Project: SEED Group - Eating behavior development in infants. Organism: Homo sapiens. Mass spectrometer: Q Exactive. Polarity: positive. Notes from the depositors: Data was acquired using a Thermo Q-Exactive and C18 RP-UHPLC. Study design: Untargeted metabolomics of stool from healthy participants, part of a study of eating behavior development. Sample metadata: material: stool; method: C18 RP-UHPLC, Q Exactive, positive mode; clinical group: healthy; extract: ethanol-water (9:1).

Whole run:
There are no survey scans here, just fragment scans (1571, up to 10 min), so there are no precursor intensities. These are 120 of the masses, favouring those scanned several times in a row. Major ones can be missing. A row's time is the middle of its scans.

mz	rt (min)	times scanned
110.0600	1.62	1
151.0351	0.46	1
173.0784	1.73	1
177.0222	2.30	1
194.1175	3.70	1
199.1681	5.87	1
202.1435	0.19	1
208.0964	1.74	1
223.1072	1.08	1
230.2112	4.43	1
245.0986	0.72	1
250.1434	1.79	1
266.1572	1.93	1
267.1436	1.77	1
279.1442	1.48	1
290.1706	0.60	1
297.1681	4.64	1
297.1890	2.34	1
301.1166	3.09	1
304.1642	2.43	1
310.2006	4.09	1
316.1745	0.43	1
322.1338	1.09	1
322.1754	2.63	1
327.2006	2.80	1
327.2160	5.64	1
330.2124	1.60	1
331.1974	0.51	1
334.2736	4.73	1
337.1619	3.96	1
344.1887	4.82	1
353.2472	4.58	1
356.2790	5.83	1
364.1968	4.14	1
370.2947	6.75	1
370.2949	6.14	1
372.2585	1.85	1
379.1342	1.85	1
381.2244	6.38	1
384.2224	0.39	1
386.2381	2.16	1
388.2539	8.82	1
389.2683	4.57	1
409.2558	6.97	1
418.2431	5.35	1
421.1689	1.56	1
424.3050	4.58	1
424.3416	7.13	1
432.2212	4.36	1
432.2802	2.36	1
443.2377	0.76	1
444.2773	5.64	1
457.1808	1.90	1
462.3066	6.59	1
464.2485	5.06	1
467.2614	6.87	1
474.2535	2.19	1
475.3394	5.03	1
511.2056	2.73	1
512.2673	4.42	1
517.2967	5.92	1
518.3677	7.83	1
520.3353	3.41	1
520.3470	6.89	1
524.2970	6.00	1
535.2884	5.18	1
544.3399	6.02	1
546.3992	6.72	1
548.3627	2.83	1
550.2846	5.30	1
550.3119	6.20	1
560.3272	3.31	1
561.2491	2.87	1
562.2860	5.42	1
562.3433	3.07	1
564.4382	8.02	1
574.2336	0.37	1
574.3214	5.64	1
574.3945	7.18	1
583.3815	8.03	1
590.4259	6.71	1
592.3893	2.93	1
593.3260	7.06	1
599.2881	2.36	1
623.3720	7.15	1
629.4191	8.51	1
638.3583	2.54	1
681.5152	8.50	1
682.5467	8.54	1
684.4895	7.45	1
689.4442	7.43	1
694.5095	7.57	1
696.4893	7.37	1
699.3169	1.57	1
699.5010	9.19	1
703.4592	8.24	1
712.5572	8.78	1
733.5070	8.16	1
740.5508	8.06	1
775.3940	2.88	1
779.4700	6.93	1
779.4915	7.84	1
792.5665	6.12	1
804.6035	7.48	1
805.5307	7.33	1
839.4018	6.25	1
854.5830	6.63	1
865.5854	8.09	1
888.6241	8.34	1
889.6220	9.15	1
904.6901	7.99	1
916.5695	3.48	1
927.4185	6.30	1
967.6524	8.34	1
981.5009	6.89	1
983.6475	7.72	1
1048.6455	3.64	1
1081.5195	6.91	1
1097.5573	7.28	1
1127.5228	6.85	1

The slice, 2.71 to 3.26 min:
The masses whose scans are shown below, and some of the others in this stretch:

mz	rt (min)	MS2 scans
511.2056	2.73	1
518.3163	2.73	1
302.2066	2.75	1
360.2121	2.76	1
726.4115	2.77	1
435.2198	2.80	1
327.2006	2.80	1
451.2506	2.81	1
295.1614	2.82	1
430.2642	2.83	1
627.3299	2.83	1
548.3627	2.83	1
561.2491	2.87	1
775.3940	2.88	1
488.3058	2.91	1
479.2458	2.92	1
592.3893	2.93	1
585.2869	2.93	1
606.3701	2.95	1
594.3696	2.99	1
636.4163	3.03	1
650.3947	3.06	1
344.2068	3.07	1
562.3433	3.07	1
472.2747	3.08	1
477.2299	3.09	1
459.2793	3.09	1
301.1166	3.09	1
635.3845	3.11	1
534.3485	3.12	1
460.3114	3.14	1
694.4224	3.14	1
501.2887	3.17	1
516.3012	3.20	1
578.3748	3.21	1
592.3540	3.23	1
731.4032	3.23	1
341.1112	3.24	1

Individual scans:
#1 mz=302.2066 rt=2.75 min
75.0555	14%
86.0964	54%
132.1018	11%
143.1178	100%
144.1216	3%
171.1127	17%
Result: C14H28N3O4+; most likely C14H27N3O4 as [M+H]+. No structure assigned. Estimated probability 0.99.
Possible structures for C14H27N3O4 [M+H]+ (probability): 17% Gly-Ile-Ile, CCC(C)C(NC(=O)C(NC(=O)CN)C(C)CC)C(=O)O; 5% Gly-Leu-Ile, CCC(C)C(NC(=O)C(CC(C)C)NC(=O)CN)C(=O)O; 4% Gly-Ile-Leu, CCC(C)C(NC(=O)CN)C(=O)NC(CC(C)C)C(=O)O; 74% other
Annotated peaks: 75.0555 C2H7N2O+; 86.0964 C5H12N+; 132.1018 C6H14NO2+; 143.1178 C7H15N2O+; 171.1127 C8H15N2O2+

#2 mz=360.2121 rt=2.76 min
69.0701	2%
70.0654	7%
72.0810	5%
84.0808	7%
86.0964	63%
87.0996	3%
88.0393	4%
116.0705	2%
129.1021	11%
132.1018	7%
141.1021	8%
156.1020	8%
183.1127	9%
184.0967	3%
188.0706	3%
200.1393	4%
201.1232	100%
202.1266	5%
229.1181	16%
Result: C16H30N3O6+; most likely C16H29N3O6 as [M+H]+. No structure assigned. Estimated probability 0.97. Likely class: Polypeptides.
Possible structures for C16H29N3O6 [M+H]+ (probability): 11% Asp-Ile-Ile, CCC(C)C(NC(=O)C(NC(=O)C(N)CC(=O)O)C(C)CC)C(=O)O; 8% Asp-Leu-Ile, CCC(C)C(NC(=O)C(CC(C)C)NC(=O)C(N)CC(=O)O)C(=O)O; 7% Asp-Leu-Leu, CC(C)CC(NC(=O)C(CC(C)C)NC(=O)C(N)CC(=O)O)C(=O)O; 7% Asp-Ile-Leu, CCC(C)C(NC(=O)C(N)CC(=O)O)C(=O)NC(CC(C)C)C(=O)O; 67% other
Annotated peaks: 70.0654 C4H8N+; 72.0810 C4H10N+; 84.0808 C5H10N+; 86.0964 C5H12N+; 88.0393 C3H6NO2+; 129.1021 C6H13N2O+; 132.1018 C6H14NO2+; 141.1021 C7H13N2O+; 156.1020 C8H14NO2+; 183.1127 C9H15N2O2+; 201.1232 C9H17N2O3+; 229.1181 C10H17N2O4+

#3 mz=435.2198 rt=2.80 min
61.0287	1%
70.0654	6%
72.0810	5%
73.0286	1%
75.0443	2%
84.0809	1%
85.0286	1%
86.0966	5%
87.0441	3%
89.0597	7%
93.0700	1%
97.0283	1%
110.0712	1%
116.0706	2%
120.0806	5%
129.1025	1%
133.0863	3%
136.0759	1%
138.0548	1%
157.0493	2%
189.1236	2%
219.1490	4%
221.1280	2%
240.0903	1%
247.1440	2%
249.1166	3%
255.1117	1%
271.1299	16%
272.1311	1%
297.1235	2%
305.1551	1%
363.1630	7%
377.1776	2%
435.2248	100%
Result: By mass alone: 120.0806 C8H10N+, 116.0706 C5H10NO2+, 110.0712 C5H8N3+, 89.0597 C4H9O2+, 87.0441 C4H7O2+, 86.0966 C5H12N+, 84.0809 C5H10N+, 75.0443 C3H7O2+, 72.0810 C4H10N+, 70.0654 C4H8N+. Often a marker: 120.0806 (phenylalanine immonium), 89.0597 (polyethylene glycol unit), 86.0966 (leucine or isoleucine immonium); isomers are possible. Formula: undetermined. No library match.

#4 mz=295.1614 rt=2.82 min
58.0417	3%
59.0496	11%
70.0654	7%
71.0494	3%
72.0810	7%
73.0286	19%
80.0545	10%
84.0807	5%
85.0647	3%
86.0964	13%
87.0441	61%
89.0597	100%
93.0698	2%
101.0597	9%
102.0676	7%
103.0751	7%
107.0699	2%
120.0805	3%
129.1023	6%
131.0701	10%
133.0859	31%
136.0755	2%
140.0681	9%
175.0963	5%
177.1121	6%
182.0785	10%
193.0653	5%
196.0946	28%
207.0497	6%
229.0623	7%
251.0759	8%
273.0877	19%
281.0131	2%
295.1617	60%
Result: By mass alone: 131.0701 C6H11O3+, 129.1023 C6H13N2O+, 103.0751 C5H11O2+, 101.0597 C5H9O2+, 89.0597 C4H9O2+, 87.0441 C4H7O2+, 86.0964 C5H12N+, 73.0286 C3H5O2+, 72.0810 C4H10N+, 70.0654 C4H8N+, 59.0496 C3H7O+. Often a marker: 89.0597 (polyethylene glycol unit); isomers are possible. Formula: undetermined. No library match.

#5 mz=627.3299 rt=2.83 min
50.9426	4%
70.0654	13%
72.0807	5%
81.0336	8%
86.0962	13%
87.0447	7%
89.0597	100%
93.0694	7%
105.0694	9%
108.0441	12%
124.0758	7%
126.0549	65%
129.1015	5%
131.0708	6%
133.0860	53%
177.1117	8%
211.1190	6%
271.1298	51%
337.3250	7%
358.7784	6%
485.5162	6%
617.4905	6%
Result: By mass alone: 131.0708 C6H11O3+, 126.0549 C6H8NO2+, 124.0758 C7H10NO+, 108.0441 C6H6NO+, 105.0694 C8H9+, 93.0694 C7H9+, 89.0597 C4H9O2+, 87.0447 C4H7O2+, 86.0962 C5H12N+, 81.0336 C5H5O+, 70.0654 C4H8N+. Often a marker: 89.0597 (polyethylene glycol unit); isomers are possible. Formula: undetermined. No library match.

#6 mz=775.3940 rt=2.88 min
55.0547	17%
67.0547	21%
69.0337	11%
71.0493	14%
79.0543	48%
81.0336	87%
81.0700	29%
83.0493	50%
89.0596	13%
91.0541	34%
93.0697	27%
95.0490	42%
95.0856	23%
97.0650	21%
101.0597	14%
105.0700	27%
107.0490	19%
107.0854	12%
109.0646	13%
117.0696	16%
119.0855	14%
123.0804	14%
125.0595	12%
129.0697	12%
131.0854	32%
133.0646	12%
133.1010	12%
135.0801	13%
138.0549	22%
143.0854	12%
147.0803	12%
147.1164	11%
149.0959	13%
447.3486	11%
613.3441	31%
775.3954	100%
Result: Precursor loses C6H10O5 to 613.3441. By mass alone: 149.0959 C10H13O+, 147.1164 C11H15+, 143.0854 C11H11+, 138.0549 C7H8NO2+, 135.0801 C9H11O+, 131.0854 C10H11+, 129.0697 C10H9+, 125.0595 C7H9O2+, 123.0804 C8H11O+, 119.0855 C9H11+, 117.0696 C9H9+, 109.0646 C7H9O+, 107.0854 C8H11+, 107.0490 C7H7O+, 105.0700 C8H9+, 101.0597 C5H9O2+, 97.0650 C6H9O+, 95.0856 C7H11+, 95.0490 C6H7O+, 93.0697 C7H9+, 91.0541 C7H7+, 89.0596 C4H9O2+, 83.0493 C5H7O+, 81.0700 C6H9+, 81.0336 C5H5O+, 79.0543 C6H7+, 71.0493 C4H7O+, 69.0337 C4H5O+, 67.0547 C5H7+, 55.0547 C4H7+. Often a marker: 91.0541 (benzyl or tropylium); isomers are possible. Formula: undetermined. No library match.

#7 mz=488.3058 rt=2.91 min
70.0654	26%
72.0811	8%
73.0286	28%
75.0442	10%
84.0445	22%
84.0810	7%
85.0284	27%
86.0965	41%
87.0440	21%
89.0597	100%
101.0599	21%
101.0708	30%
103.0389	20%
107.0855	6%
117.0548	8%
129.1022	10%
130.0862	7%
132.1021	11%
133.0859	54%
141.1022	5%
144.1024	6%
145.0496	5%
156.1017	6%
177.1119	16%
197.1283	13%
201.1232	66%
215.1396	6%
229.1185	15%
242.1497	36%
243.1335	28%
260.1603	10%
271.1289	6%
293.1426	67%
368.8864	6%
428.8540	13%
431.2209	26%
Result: Ion formula probably C21H46NO11+. This scan alone may not settle the call. Estimated probability 0.76.
Annotated peaks: 73.0286 C3H5O2+; 75.0442 C3H7O2+; 85.0284 C4H5O2+; 87.0440 C4H7O2+; 89.0597 C4H9O2+; 101.0599 C5H9O2+; 103.0389 C4H7O3+; 107.0855 C8H11+; 117.0548 C5H9O3+; 145.0496 C6H9O4+; 156.1017 C8H14NO2+; 177.1119 C8H17O4+

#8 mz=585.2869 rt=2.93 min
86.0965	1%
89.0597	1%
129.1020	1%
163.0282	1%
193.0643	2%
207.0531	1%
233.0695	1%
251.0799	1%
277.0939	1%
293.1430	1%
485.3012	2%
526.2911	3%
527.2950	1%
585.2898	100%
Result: By mass alone: 129.1020 C6H13N2O+, 89.0597 C4H9O2+, 86.0965 C5H12N+. Often a marker: 89.0597 (polyethylene glycol unit), 86.0965 (leucine or isoleucine immonium); isomers are possible. Formula: undetermined. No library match.

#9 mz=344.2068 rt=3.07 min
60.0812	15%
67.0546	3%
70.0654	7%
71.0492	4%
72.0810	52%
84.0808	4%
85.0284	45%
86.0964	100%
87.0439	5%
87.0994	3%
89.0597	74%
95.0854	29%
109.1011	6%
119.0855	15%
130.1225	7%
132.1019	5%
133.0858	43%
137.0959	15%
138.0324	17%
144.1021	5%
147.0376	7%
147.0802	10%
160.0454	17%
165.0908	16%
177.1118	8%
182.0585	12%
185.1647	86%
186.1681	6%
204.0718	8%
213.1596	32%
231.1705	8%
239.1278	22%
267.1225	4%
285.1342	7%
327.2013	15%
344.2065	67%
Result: CAR 10:2;O2, C17H29NO6, [M+H]+; acylcarnitine by its class-specific fragments. The places of the oxygens and of any double bond are not determined.
Annotated peaks: 60.0812 C3H10N+; 70.0654 C4H8N+; 72.0810 C4H10N+; 85.0284 C4H5O2+; 86.0964 C5H12N+; 87.0439 C4H7O2+; 89.0597 C4H9O2+; 95.0854 C7H11+; 109.1011 C8H13+; 119.0855 C9H11+; 130.1225 C7H16NO+; 132.1019 C6H14NO2+; 137.0959 C9H13O+; 144.1021 C7H14NO2+; 147.0802 C10H11O+; 165.0908 C10H13O2+; 177.1118 C8H17O4+; 239.1278 C13H19O4+; 267.1225 C14H19O5+; 285.1342 C14H21O6+ (loss of C3H9N); 344.2065 C17H30NO6+ (precursor)

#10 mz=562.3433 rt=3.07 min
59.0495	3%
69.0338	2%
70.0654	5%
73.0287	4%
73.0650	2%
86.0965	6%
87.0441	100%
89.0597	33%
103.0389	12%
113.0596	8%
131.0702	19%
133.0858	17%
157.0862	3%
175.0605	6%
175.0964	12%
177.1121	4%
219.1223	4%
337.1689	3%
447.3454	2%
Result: C24H52NO13+; most likely C24H48O13 as [M+NH4]+. No structure assigned. Estimated probability 0.96. Likely class: Organooxygen compounds.
Possible structures for C24H48O13 [M+NH4]+ (probability): 22% CC(=O)OCCOCCOCCOCCOCCOCCOCCOCCOCCOCCOCCO (in silico); 78% other
Annotated peaks: 73.0287 C3H5O2+; 87.0441 C4H7O2+; 89.0597 C4H9O2+; 103.0389 C4H7O3+; 113.0596 C6H9O2+; 131.0702 C6H11O3+; 175.0605 C7H11O5+; 175.0964 C8H15O4+; 177.1121 C8H17O4+; 219.1223 C10H19O5+

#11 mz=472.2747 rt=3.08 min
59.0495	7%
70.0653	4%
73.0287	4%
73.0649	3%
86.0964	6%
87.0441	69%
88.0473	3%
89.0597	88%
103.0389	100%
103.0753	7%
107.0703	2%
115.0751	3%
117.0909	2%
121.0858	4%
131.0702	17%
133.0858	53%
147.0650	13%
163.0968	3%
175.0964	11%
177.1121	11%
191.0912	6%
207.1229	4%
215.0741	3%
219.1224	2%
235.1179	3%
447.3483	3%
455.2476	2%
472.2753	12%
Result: Ion formula probably C20H42NO11+. Estimated probability 0.85.
Annotated peaks: 59.0495 C3H7O+; 87.0441 C4H7O2+; 89.0597 C4H9O2+; 103.0389 C4H7O3+; 103.0753 C5H11O2+; 121.0858 C5H13O3+; 131.0702 C6H11O3+; 147.0650 C6H11O4+; 175.0964 C8H15O4+; 177.1121 C8H17O4+; 191.0912 C8H15O5+; 207.1229 C9H19O5+; 472.2753 C20H42NO11+ (precursor)

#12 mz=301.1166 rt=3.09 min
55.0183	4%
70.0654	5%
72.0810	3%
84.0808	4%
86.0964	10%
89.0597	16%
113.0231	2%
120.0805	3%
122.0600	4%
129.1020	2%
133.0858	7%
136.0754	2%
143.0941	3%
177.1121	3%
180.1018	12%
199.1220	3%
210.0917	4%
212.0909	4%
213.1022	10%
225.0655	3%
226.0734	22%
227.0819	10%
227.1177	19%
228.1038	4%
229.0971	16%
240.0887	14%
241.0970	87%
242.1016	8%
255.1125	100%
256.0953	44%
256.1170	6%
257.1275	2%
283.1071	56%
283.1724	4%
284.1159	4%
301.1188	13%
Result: The ion is C16H17N2O4+. Estimated probability 1.00.
Possible structures for C16H16N2O4 [M+H]+ (probability): 8% C=CC1=C(C)C(=CC2=NC(=O)C(CCC(=O)O)=C2C)NC1=O; 6% C=CC1=C(C)C(=O)NC1=CC1=C(C)C(=CCC(=O)O)C(=O)N1 (in silico); 3% CCc1cc(=O)n(C)c2c1C(=O)C1=C(NC(O)C=C1C)C2=O; 83% other
Annotated peaks: 70.0654 C4H8N+; 84.0808 C5H10N+; 122.0600 C7H8NO+; 180.1018 C10H14NO2+; 210.0917 C14H12NO+ (loss of C2H5NO3); 213.1022 C13H13N2O+ (loss of C3H4O3); 226.0734 C13H10N2O2+•; 227.0819 C13H11N2O2+ (loss of C3H6O2); 227.1177 C14H15N2O+ (loss of C2H2O3); 229.0971 C13H13N2O2+ (loss of C3H4O2); 240.0887 C14H12N2O2+•; 241.0970 C14H13N2O2+ (loss of C2H4O2); 255.1125 C15H15N2O2+ (loss of CH2O2); 283.1071 C16H15N2O3+ (loss of H2O); 301.1188 C16H17N2O4+ (precursor)

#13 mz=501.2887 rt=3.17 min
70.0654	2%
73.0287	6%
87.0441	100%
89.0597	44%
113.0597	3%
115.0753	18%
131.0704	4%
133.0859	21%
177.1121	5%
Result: The ion is C22H45O12+. Estimated probability 0.95.
Annotated peaks: 73.0287 C3H5O2+; 87.0441 C4H7O2+; 89.0597 C4H9O2+; 115.0753 C6H11O2+; 131.0704 C6H11O3+; 177.1121 C8H17O4+

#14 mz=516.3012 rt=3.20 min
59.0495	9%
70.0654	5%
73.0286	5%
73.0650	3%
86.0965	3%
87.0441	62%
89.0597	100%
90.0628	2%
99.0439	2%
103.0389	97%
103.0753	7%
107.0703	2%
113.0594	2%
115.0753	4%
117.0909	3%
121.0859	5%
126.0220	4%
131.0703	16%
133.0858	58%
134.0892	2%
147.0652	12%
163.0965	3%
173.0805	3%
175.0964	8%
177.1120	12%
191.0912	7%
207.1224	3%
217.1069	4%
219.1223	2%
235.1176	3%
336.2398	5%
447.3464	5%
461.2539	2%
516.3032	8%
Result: C22H46NO12+; most likely C22H42O12 as [M+NH4]+. No structure assigned. Estimated probability 0.92.
Possible structures for C22H42O12 [M+NH4]+ (probability): 49% O=C(O)CCCCC(=O)OCCOCCOCCOCCOCCOCCOCCOCCO; 51% other
Annotated peaks: 59.0495 C3H7O+; 73.0286 C3H5O2+; 87.0441 C4H7O2+; 89.0597 C4H9O2+; 103.0389 C4H7O3+; 103.0753 C5H11O2+; 115.0753 C6H11O2+; 121.0859 C5H13O3+; 131.0703 C6H11O3+; 147.0652 C6H11O4+; 175.0964 C8H15O4+; 177.1120 C8H17O4+; 191.0912 C8H15O5+; 516.3032 C22H46NO12+ (precursor)

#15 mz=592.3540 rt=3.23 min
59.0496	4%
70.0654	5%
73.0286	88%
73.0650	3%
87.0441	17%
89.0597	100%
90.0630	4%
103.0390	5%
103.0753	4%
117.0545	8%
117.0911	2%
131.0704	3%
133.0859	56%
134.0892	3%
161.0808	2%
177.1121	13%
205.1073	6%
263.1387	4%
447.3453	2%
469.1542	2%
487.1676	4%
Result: C25H54NO14+; most likely C25H50O14 as [M+NH4]+. No structure assigned. Estimated probability 0.97. Likely class: Carboxylic acids and derivatives.
Possible structures for C25H50O14 [M+NH4]+ (probability): 19% O=COCCOCCOCCOCCOCCOCCOCCOCCOCCOCCOCCOCCO (in silico); 5% COC(=O)COCCOCCOCCOCCOCCOCCOCCOCCOCCOCCOCCO; 4% O=C(O)CCOCCOCCOCCOCCOCCOCCOCCOCCOCCOCCOCCO; 72% other
Annotated peaks: 59.0496 C3H7O+; 73.0286 C3H5O2+; 87.0441 C4H7O2+; 89.0597 C4H9O2+; 103.0390 C4H7O3+; 103.0753 C5H11O2+; 117.0545 C5H9O3+; 177.1121 C8H17O4+; 205.1073 C9H17O5+

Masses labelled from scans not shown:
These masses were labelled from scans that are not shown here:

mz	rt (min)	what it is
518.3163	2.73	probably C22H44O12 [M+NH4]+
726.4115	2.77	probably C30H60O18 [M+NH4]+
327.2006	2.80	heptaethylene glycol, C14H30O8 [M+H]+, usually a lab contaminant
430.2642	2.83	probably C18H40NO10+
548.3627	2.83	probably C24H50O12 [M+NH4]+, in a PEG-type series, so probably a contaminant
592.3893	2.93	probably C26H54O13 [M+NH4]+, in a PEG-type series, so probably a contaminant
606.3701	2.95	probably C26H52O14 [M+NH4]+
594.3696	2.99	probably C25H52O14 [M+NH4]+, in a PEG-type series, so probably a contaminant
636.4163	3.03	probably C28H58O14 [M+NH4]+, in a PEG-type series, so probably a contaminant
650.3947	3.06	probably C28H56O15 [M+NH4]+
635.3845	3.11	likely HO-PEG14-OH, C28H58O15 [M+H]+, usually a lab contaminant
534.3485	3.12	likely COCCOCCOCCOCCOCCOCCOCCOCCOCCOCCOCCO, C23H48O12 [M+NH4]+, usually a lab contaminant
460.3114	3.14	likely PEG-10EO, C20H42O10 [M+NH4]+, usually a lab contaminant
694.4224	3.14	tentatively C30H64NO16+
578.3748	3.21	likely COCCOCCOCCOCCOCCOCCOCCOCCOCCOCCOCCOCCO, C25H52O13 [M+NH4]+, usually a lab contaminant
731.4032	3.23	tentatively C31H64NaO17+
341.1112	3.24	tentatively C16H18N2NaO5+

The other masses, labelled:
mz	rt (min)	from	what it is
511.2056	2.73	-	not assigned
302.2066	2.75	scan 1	probably C14H27N3O4 [M+H]+
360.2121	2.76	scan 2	probably C16H29N3O6 [M+H]+
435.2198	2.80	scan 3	not assigned
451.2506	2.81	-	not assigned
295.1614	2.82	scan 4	not assigned
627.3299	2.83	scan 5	not assigned
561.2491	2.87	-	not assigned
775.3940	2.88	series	probably a PEG-type polymer or detergent, in a series 44.026 Da apart in neutral mass
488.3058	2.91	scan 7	tentatively C21H46NO11+
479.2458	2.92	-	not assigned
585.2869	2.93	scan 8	not assigned
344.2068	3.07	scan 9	CAR 10:2;O2, C17H29NO6 [M+H]+
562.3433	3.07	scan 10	probably C24H48O13 [M+NH4]+
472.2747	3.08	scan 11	tentatively C20H42NO11+
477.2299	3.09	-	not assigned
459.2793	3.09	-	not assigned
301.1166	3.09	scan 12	C16H17N2O4+
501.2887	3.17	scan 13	C22H45O12+
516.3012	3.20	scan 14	probably C22H42O12 [M+NH4]+
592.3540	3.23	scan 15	probably C25H50O14 [M+NH4]+